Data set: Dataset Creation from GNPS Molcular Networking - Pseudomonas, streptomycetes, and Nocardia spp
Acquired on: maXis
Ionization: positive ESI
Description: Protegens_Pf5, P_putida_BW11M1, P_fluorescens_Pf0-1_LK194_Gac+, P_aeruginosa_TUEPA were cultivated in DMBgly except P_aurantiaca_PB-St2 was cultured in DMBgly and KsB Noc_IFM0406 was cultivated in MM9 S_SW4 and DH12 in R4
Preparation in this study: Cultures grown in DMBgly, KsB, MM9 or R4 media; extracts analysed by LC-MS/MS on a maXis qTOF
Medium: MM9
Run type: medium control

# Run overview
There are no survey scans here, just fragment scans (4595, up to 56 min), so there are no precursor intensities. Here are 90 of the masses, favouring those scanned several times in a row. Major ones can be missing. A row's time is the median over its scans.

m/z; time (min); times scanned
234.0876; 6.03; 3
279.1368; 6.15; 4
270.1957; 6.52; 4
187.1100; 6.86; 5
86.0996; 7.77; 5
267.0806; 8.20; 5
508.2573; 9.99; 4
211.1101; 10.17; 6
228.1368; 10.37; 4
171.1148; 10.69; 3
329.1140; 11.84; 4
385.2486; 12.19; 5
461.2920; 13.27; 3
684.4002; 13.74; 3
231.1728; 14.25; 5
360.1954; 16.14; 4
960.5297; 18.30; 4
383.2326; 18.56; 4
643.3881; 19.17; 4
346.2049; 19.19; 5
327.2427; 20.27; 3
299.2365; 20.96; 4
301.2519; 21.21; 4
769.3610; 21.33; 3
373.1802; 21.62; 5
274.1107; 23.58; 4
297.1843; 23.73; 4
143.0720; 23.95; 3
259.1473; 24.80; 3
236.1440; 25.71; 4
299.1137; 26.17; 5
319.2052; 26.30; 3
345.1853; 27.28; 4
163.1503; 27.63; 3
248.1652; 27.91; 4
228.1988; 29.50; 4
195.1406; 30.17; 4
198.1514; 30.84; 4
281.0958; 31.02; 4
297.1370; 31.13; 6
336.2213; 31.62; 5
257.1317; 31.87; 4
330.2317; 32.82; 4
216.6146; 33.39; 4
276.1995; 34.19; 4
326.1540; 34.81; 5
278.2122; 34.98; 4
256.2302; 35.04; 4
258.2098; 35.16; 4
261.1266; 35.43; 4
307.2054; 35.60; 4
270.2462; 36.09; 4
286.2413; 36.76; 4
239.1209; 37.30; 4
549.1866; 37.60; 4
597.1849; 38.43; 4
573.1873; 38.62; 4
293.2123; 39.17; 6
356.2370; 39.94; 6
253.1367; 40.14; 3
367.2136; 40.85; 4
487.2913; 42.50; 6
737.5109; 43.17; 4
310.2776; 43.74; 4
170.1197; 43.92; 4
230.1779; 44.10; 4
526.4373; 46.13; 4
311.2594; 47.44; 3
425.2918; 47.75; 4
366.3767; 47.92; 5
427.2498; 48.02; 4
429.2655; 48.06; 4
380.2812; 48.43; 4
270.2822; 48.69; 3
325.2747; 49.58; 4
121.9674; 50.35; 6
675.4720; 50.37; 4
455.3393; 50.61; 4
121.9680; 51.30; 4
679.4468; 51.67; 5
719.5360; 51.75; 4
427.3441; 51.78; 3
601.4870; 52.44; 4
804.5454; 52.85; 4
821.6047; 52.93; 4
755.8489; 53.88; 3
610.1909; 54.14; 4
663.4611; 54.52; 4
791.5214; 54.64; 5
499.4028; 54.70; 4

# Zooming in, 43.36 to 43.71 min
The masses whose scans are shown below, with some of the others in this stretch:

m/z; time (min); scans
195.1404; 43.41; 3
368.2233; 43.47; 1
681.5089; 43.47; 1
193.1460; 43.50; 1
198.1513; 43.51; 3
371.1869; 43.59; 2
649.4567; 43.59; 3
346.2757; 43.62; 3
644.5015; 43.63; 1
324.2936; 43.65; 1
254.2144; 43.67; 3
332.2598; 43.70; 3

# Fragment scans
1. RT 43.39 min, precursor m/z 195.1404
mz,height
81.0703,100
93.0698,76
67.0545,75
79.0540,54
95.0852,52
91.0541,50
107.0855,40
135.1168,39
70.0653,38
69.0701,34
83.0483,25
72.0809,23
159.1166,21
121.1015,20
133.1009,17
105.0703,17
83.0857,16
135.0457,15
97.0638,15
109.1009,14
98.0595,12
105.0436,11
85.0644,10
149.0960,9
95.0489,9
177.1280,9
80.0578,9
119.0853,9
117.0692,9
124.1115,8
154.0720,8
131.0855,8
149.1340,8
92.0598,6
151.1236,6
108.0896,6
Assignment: Neutral losses: 2 H2O to 159.1166, C2H4O2 to 135.1168. Fragments with one fitting formula: 105.0703 C8H9+. No confident formula. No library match.

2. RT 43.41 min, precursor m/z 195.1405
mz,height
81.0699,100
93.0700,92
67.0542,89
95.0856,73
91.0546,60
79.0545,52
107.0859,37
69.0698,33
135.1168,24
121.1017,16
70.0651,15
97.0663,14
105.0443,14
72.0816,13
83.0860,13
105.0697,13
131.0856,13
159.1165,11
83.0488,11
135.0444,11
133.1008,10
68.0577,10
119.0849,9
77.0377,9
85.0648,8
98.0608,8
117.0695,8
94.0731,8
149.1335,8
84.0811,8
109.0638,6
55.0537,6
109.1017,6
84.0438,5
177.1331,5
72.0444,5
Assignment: Neutral losses: 2 H2O to 159.1165, C2H4O2 to 135.1168. Fragments with one fitting formula: 109.1017 C8H13+. No confident formula. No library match.

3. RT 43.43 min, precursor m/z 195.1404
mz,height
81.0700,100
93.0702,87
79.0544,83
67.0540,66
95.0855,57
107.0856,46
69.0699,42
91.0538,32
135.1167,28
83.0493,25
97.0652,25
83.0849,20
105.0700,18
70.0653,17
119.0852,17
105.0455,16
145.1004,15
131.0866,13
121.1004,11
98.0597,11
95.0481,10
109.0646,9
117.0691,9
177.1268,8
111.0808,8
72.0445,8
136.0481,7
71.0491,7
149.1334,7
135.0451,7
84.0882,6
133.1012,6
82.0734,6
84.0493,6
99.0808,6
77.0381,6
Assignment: Neutral losses: C2H4O2 to 135.1167. No confident formula. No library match.

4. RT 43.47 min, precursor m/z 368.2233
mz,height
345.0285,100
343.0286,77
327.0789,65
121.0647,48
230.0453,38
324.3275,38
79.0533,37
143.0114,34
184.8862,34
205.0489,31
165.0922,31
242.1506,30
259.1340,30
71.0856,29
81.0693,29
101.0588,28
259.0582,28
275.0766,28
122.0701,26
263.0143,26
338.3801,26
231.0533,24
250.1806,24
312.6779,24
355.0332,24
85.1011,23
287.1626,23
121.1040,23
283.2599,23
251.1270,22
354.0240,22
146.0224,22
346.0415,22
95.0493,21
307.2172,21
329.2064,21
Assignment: Fragments with one fitting formula: 121.0647 C8H9O+, 95.0493 C6H7O+, 85.1011 C6H13+, 81.0693 C6H9+, 71.0856 C5H11+. No confident formula. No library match.

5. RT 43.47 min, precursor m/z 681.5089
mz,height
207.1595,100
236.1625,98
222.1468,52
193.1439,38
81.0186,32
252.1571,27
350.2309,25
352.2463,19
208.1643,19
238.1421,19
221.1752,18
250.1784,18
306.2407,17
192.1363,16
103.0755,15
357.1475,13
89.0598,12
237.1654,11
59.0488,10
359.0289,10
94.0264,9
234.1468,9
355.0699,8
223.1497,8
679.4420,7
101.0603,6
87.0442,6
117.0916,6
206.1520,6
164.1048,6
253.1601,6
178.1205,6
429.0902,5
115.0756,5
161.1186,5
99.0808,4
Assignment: Fragments with one fitting formula: 117.0916 C6H13O2+, 103.0755 C5H11O2+, 101.0603 C5H9O2+, 89.0598 C4H9O2+, 87.0442 C4H7O2+, 59.0488 C3H7O+. No confident formula. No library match.

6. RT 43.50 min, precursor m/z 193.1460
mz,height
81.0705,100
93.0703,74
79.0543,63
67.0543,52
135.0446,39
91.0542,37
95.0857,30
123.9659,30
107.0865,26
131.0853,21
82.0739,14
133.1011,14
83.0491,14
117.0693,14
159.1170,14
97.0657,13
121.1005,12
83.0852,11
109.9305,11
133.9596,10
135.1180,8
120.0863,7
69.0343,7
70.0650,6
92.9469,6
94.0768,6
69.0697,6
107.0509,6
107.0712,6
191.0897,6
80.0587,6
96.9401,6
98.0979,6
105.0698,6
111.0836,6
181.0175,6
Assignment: Fragments with one fitting formula: 133.1011 C10H13+, 70.0650 C4H8N+. Formula candidates: C9H21O4+, score 0.36; C10H17N4+, score 0.21. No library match.

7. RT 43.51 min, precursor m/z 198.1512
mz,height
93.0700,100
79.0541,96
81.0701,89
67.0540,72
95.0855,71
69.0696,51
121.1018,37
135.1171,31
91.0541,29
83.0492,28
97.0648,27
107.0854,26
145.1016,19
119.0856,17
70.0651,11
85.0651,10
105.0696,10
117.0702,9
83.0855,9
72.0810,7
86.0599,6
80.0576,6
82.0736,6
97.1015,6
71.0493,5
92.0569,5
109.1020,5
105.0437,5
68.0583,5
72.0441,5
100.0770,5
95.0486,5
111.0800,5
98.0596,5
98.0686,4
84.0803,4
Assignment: Ion formula C11H20NO2+; adduct and structure open. Confidence 0.99.
Assigned peaks:
145.1016: C11H13+
135.1171: C10H15+
121.1018: C9H13+
119.0856: C9H11+
117.0702: C9H9+
111.0800: C7H11O+
109.1020: C8H13+
107.0854: C8H11+
105.0696: C8H9+
98.0596: C5H8NO+
97.1015: C7H13+
97.0648: C6H9O+
95.0855: C7H11+
95.0486: C6H7O+
93.0700: C7H9+
91.0541: C7H7+
86.0599: C4H8NO+
85.0651: C5H9O+
84.0803: C5H10N+
83.0855: C6H11+
83.0492: C5H7O+
81.0701: C6H9+
79.0541: C6H7+
72.0810: C4H10N+
72.0441: C3H6NO+
71.0493: C4H7O+
70.0651: C4H8N+
69.0696: C5H9+
67.0540: C5H7+

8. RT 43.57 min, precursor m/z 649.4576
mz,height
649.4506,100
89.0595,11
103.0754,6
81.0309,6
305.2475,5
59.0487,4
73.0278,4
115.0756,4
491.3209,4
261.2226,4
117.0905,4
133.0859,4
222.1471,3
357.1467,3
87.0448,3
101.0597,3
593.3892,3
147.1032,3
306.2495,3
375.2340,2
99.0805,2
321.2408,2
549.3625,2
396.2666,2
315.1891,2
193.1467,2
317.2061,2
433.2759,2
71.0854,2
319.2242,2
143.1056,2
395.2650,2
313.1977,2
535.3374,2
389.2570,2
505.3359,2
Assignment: Best ion formula, uncertain: C32H66NaO11+. Another ion of the same compound would help confirm this. Confidence 0.61.
Assigned peaks:
649.4506: C32H66NaO11+ (precursor)
593.3892: C28H58NaO11+
549.3625: C26H54NaO10+
505.3359: C24H50NaO9+
491.3209: C23H48NaO9+
395.2650: C19H39O8+
313.1977: C15H30NaO5+
305.2475: C20H33O2+
261.2226: C18H29O+
133.0859: C6H13O3+
117.0905: C6H13O2+
115.0756: C6H11O2+
103.0754: C5H11O2+
101.0597: C5H9O2+
99.0805: C6H11O+
89.0595: C4H9O2+
87.0448: C4H7O2+
81.0309: C3H6NaO+
73.0278: C3H5O2+
71.0854: C5H11+
59.0487: C3H7O+

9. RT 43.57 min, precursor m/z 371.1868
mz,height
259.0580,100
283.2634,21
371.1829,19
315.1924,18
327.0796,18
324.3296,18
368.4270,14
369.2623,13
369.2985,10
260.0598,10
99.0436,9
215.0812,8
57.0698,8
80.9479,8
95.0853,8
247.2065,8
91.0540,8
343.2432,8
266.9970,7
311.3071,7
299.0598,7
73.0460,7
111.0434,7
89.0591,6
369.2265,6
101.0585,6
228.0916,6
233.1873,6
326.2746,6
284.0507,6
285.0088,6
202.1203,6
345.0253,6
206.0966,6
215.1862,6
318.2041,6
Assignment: Ion formula C20H28NaO5+; adduct and structure open. Confidence 0.90.
Assigned peaks:
371.1829: C20H28NaO5+ (precursor)
315.1924: C18H28NaO3+
259.0580: C12H12NaO5+
247.2065: C17H27O+
111.0434: C6H7O2+
99.0436: C5H7O2+
95.0853: C7H11+
91.0540: C7H7+
57.0698: C4H9+

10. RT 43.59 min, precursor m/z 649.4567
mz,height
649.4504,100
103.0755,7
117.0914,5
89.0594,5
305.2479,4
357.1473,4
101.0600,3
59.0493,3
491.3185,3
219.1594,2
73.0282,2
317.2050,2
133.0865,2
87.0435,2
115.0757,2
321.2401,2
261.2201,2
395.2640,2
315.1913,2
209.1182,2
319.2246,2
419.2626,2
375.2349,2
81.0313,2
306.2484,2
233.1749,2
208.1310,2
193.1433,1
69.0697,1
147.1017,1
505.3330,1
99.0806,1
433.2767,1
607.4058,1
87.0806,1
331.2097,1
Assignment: Tentatively CCCCCCCCCCCCOCCOCCOCCOCCOCCOCCOCCOCCOCCOCCO or a related isomer (C32H66O11, [M+Na]+). Another ion of the same compound would help confirm this. Confidence 0.51.
Assigned peaks:
649.4504: C32H66NaO11+ (precursor)
607.4058: C29H60NaO11+
491.3185: C23H48NaO9+
433.2767: C20H42NaO8+
419.2626: C19H40NaO8+
395.2640: C19H39O8+
375.2349: C17H36NaO7+
331.2097: C15H32NaO6+
305.2479: C20H33O2+
233.1749: C12H25O4+
219.1594: C11H23O4+
209.1182: C12H17O3+
193.1433: C9H21O4+
147.1017: C7H15O3+
133.0865: C6H13O3+
117.0914: C6H13O2+
115.0757: C6H11O2+
103.0755: C5H11O2+
101.0600: C5H9O2+
99.0806: C6H11O+
89.0594: C4H9O2+
87.0806: C5H11O+
87.0435: C4H7O2+
81.0313: C3H6NaO+
73.0282: C3H5O2+
69.0697: C5H9+
59.0493: C3H7O+

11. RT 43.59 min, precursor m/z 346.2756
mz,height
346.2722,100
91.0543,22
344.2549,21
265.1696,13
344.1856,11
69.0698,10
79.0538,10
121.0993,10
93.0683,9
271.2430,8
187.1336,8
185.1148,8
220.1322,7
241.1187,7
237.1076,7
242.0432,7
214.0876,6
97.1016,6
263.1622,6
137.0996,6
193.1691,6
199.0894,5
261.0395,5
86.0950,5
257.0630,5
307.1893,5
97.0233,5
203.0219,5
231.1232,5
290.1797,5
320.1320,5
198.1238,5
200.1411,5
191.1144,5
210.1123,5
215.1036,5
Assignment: Ion formula C20H37NNaO2+; adduct and structure open. Another ion of the same compound would help confirm this.

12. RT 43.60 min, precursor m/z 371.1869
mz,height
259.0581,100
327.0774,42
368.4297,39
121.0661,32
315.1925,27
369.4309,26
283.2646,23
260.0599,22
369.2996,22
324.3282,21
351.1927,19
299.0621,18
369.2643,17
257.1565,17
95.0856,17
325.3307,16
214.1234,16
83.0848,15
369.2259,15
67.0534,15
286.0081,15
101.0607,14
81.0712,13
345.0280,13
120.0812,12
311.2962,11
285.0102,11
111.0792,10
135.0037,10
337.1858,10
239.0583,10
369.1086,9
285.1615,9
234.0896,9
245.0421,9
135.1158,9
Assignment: Fragments with one fitting formula: 120.0812 C8H10N+, 95.0856 C7H11+. No confident formula. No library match.

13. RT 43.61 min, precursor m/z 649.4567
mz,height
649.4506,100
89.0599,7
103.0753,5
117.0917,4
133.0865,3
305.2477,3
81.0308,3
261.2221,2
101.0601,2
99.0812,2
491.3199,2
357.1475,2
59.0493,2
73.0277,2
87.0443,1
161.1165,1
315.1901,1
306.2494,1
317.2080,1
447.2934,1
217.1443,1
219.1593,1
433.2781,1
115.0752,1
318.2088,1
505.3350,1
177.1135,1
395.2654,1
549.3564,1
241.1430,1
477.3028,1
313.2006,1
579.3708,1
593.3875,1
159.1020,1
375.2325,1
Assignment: Tentatively CCCCCCCCCCCCOCCOCCOCCOCCOCCOCCOCCOCCOCCOCCO or a related isomer (C32H66O11, [M+Na]+). Another ion of the same compound would help confirm this. Confidence 0.62.
Assigned peaks:
649.4506: C32H66NaO11+ (precursor)
593.3875: C28H58NaO11+
579.3708: C27H56NaO11+
505.3350: C24H50NaO9+
491.3199: C23H48NaO9+
477.3028: C22H46NaO9+
447.2934: C21H44NaO8+
433.2781: C20H42NaO8+
395.2654: C19H39O8+
313.2006: C17H29O5+
305.2477: C20H33O2+
261.2221: C18H29O+
241.1430: C13H21O4+
219.1593: C11H23O4+
217.1443: C11H21O4+
161.1165: C8H17O3+
159.1020: C8H15O3+
133.0865: C6H13O3+
117.0917: C6H13O2+
115.0752: C6H11O2+
103.0753: C5H11O2+
101.0601: C5H9O2+
99.0812: C6H11O+
89.0599: C4H9O2+
87.0443: C4H7O2+
81.0308: C3H6NaO+
73.0277: C3H5O2+
59.0493: C3H7O+

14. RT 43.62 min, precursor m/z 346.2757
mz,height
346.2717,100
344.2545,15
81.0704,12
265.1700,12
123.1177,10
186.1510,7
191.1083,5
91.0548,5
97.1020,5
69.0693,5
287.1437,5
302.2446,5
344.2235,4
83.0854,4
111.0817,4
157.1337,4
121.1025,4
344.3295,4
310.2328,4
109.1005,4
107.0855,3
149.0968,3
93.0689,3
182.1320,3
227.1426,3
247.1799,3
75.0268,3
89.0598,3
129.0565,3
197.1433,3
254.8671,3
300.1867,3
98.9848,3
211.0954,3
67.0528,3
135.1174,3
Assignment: Ion formula C20H37NNaO2+; adduct and structure open. Another ion of the same compound would help confirm this.

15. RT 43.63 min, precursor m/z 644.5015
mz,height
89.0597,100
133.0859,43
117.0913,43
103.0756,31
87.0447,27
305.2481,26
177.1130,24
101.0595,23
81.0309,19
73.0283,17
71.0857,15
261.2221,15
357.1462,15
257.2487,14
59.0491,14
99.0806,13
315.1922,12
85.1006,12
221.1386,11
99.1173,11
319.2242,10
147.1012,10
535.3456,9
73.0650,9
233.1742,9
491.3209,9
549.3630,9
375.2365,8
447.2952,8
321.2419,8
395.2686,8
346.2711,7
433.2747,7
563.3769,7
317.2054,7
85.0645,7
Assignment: Appears at about the same time as scan 10, and the two masses fit one molecule, C32H66O11, as [M+Na]+ there and [M+NH4]+ here. Tentatively CCCCCCCCCCCCOCCOCCOCCOCCOCCOCCOCCOCCOCCOCCO or a related isomer (C32H66O11, [M+NH4]+). Confidence 0.68. Class: Organooxygen compounds.
Assigned peaks:
321.2419: C20H33O3+
305.2481: C20H33O2+
261.2221: C18H29O+
257.2487: C16H33O2+
233.1742: C12H25O4+
221.1386: C10H21O5+
177.1130: C8H17O4+
147.1012: C7H15O3+
133.0859: C6H13O3+
117.0913: C6H13O2+
103.0756: C5H11O2+
101.0595: C5H9O2+
99.1173: C7H15+
99.0806: C6H11O+
89.0597: C4H9O2+
87.0447: C4H7O2+
85.1006: C6H13+
85.0645: C5H9O+
73.0650: C4H9O+
73.0283: C3H5O2+
71.0857: C5H11+
59.0491: C3H7O+

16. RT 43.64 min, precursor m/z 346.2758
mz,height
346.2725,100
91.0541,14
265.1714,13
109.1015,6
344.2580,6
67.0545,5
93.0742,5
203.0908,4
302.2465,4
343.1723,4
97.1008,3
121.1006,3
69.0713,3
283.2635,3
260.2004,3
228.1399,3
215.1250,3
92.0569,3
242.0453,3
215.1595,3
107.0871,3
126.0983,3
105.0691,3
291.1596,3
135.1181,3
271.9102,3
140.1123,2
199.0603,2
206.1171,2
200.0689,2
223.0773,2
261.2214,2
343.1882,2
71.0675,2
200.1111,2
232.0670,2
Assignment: Ion formula C20H37NNaO2+; adduct and structure open. Another ion of the same compound would help confirm this.

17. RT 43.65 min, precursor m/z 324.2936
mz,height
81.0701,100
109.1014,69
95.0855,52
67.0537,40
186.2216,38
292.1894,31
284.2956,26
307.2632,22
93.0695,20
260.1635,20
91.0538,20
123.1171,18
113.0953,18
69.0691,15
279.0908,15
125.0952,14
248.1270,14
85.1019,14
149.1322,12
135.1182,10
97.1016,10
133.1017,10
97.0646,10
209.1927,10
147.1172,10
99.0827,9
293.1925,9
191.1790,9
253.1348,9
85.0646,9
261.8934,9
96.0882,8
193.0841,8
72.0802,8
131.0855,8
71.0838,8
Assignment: Ion formula C20H38NO2+; adduct and structure open. Confidence 0.97.
Assigned peaks:
307.2632: C20H35O2+
191.1790: C14H23+
186.2216: C12H28N+
149.1322: C11H17+
147.1172: C11H15+
133.1017: C10H13+
131.0855: C10H11+
123.1171: C9H15+
113.0953: C7H13O+
109.1014: C8H13+
97.1016: C7H13+
97.0646: C6H9O+
95.0855: C7H11+
93.0695: C7H9+
91.0538: C7H7+
85.1019: C6H13+
85.0646: C5H9O+
81.0701: C6H9+
69.0691: C5H9+
67.0537: C5H7+

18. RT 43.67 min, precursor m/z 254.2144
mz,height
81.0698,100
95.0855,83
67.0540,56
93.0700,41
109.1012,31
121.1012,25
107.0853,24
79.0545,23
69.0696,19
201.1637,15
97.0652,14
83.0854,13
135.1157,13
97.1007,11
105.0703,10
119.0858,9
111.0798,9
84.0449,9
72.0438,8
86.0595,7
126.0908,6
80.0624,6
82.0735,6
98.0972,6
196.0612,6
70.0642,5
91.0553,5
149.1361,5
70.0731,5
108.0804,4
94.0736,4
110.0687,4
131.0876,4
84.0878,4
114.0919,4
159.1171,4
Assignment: Ion formula C15H28NO2+; adduct and structure open. Confidence 1.00.
Assigned peaks:
201.1637: C15H21+
159.1171: C12H15+
121.1012: C9H13+
119.0858: C9H11+
111.0798: C7H11O+
109.1012: C8H13+
107.0853: C8H11+
105.0703: C8H9+
97.1007: C7H13+
97.0652: C6H9O+
95.0855: C7H11+
93.0700: C7H9+
91.0553: C7H7+
83.0854: C6H11+
81.0698: C6H9+
79.0545: C6H7+
69.0696: C5H9+
67.0540: C5H7+

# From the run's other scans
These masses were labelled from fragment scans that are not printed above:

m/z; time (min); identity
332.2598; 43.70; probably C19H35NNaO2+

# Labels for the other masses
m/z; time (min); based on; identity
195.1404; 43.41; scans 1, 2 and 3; unlabelled
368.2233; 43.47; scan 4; unlabelled
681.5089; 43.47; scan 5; unlabelled
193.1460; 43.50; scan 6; unlabelled
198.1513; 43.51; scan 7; C11H20NO2+
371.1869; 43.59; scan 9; C20H28NaO5+
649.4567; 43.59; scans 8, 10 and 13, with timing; probably [M+Na]+ of the molecule that gives 644.5015 (tentatively CCCCCCCCCCCCOCCOCCOCCOCCOCCOCCOCCOCCOCCOCCO or an isomer), usually a lab contaminant
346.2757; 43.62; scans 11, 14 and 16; probably C20H37NNaO2+
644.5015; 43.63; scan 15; tentatively CCCCCCCCCCCCOCCOCCOCCOCCOCCOCCOCCOCCOCCOCCO or an isomer, C32H66O11 [M+NH4]+, usually a lab contaminant
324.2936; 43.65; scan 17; C20H38NO2+
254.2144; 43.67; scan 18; C15H28NO2+

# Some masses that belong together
- At 43.63 min, 2 masses probably come from one molecule, tentatively CCCCCCCCCCCCOCCOCCOCCOCCOCCOCCOCCOCCOCCOCCO or an isomer (C32H66O11), usually a lab contaminant: 644.5015 [M+NH4]+ and 649.4567 [M+Na]+.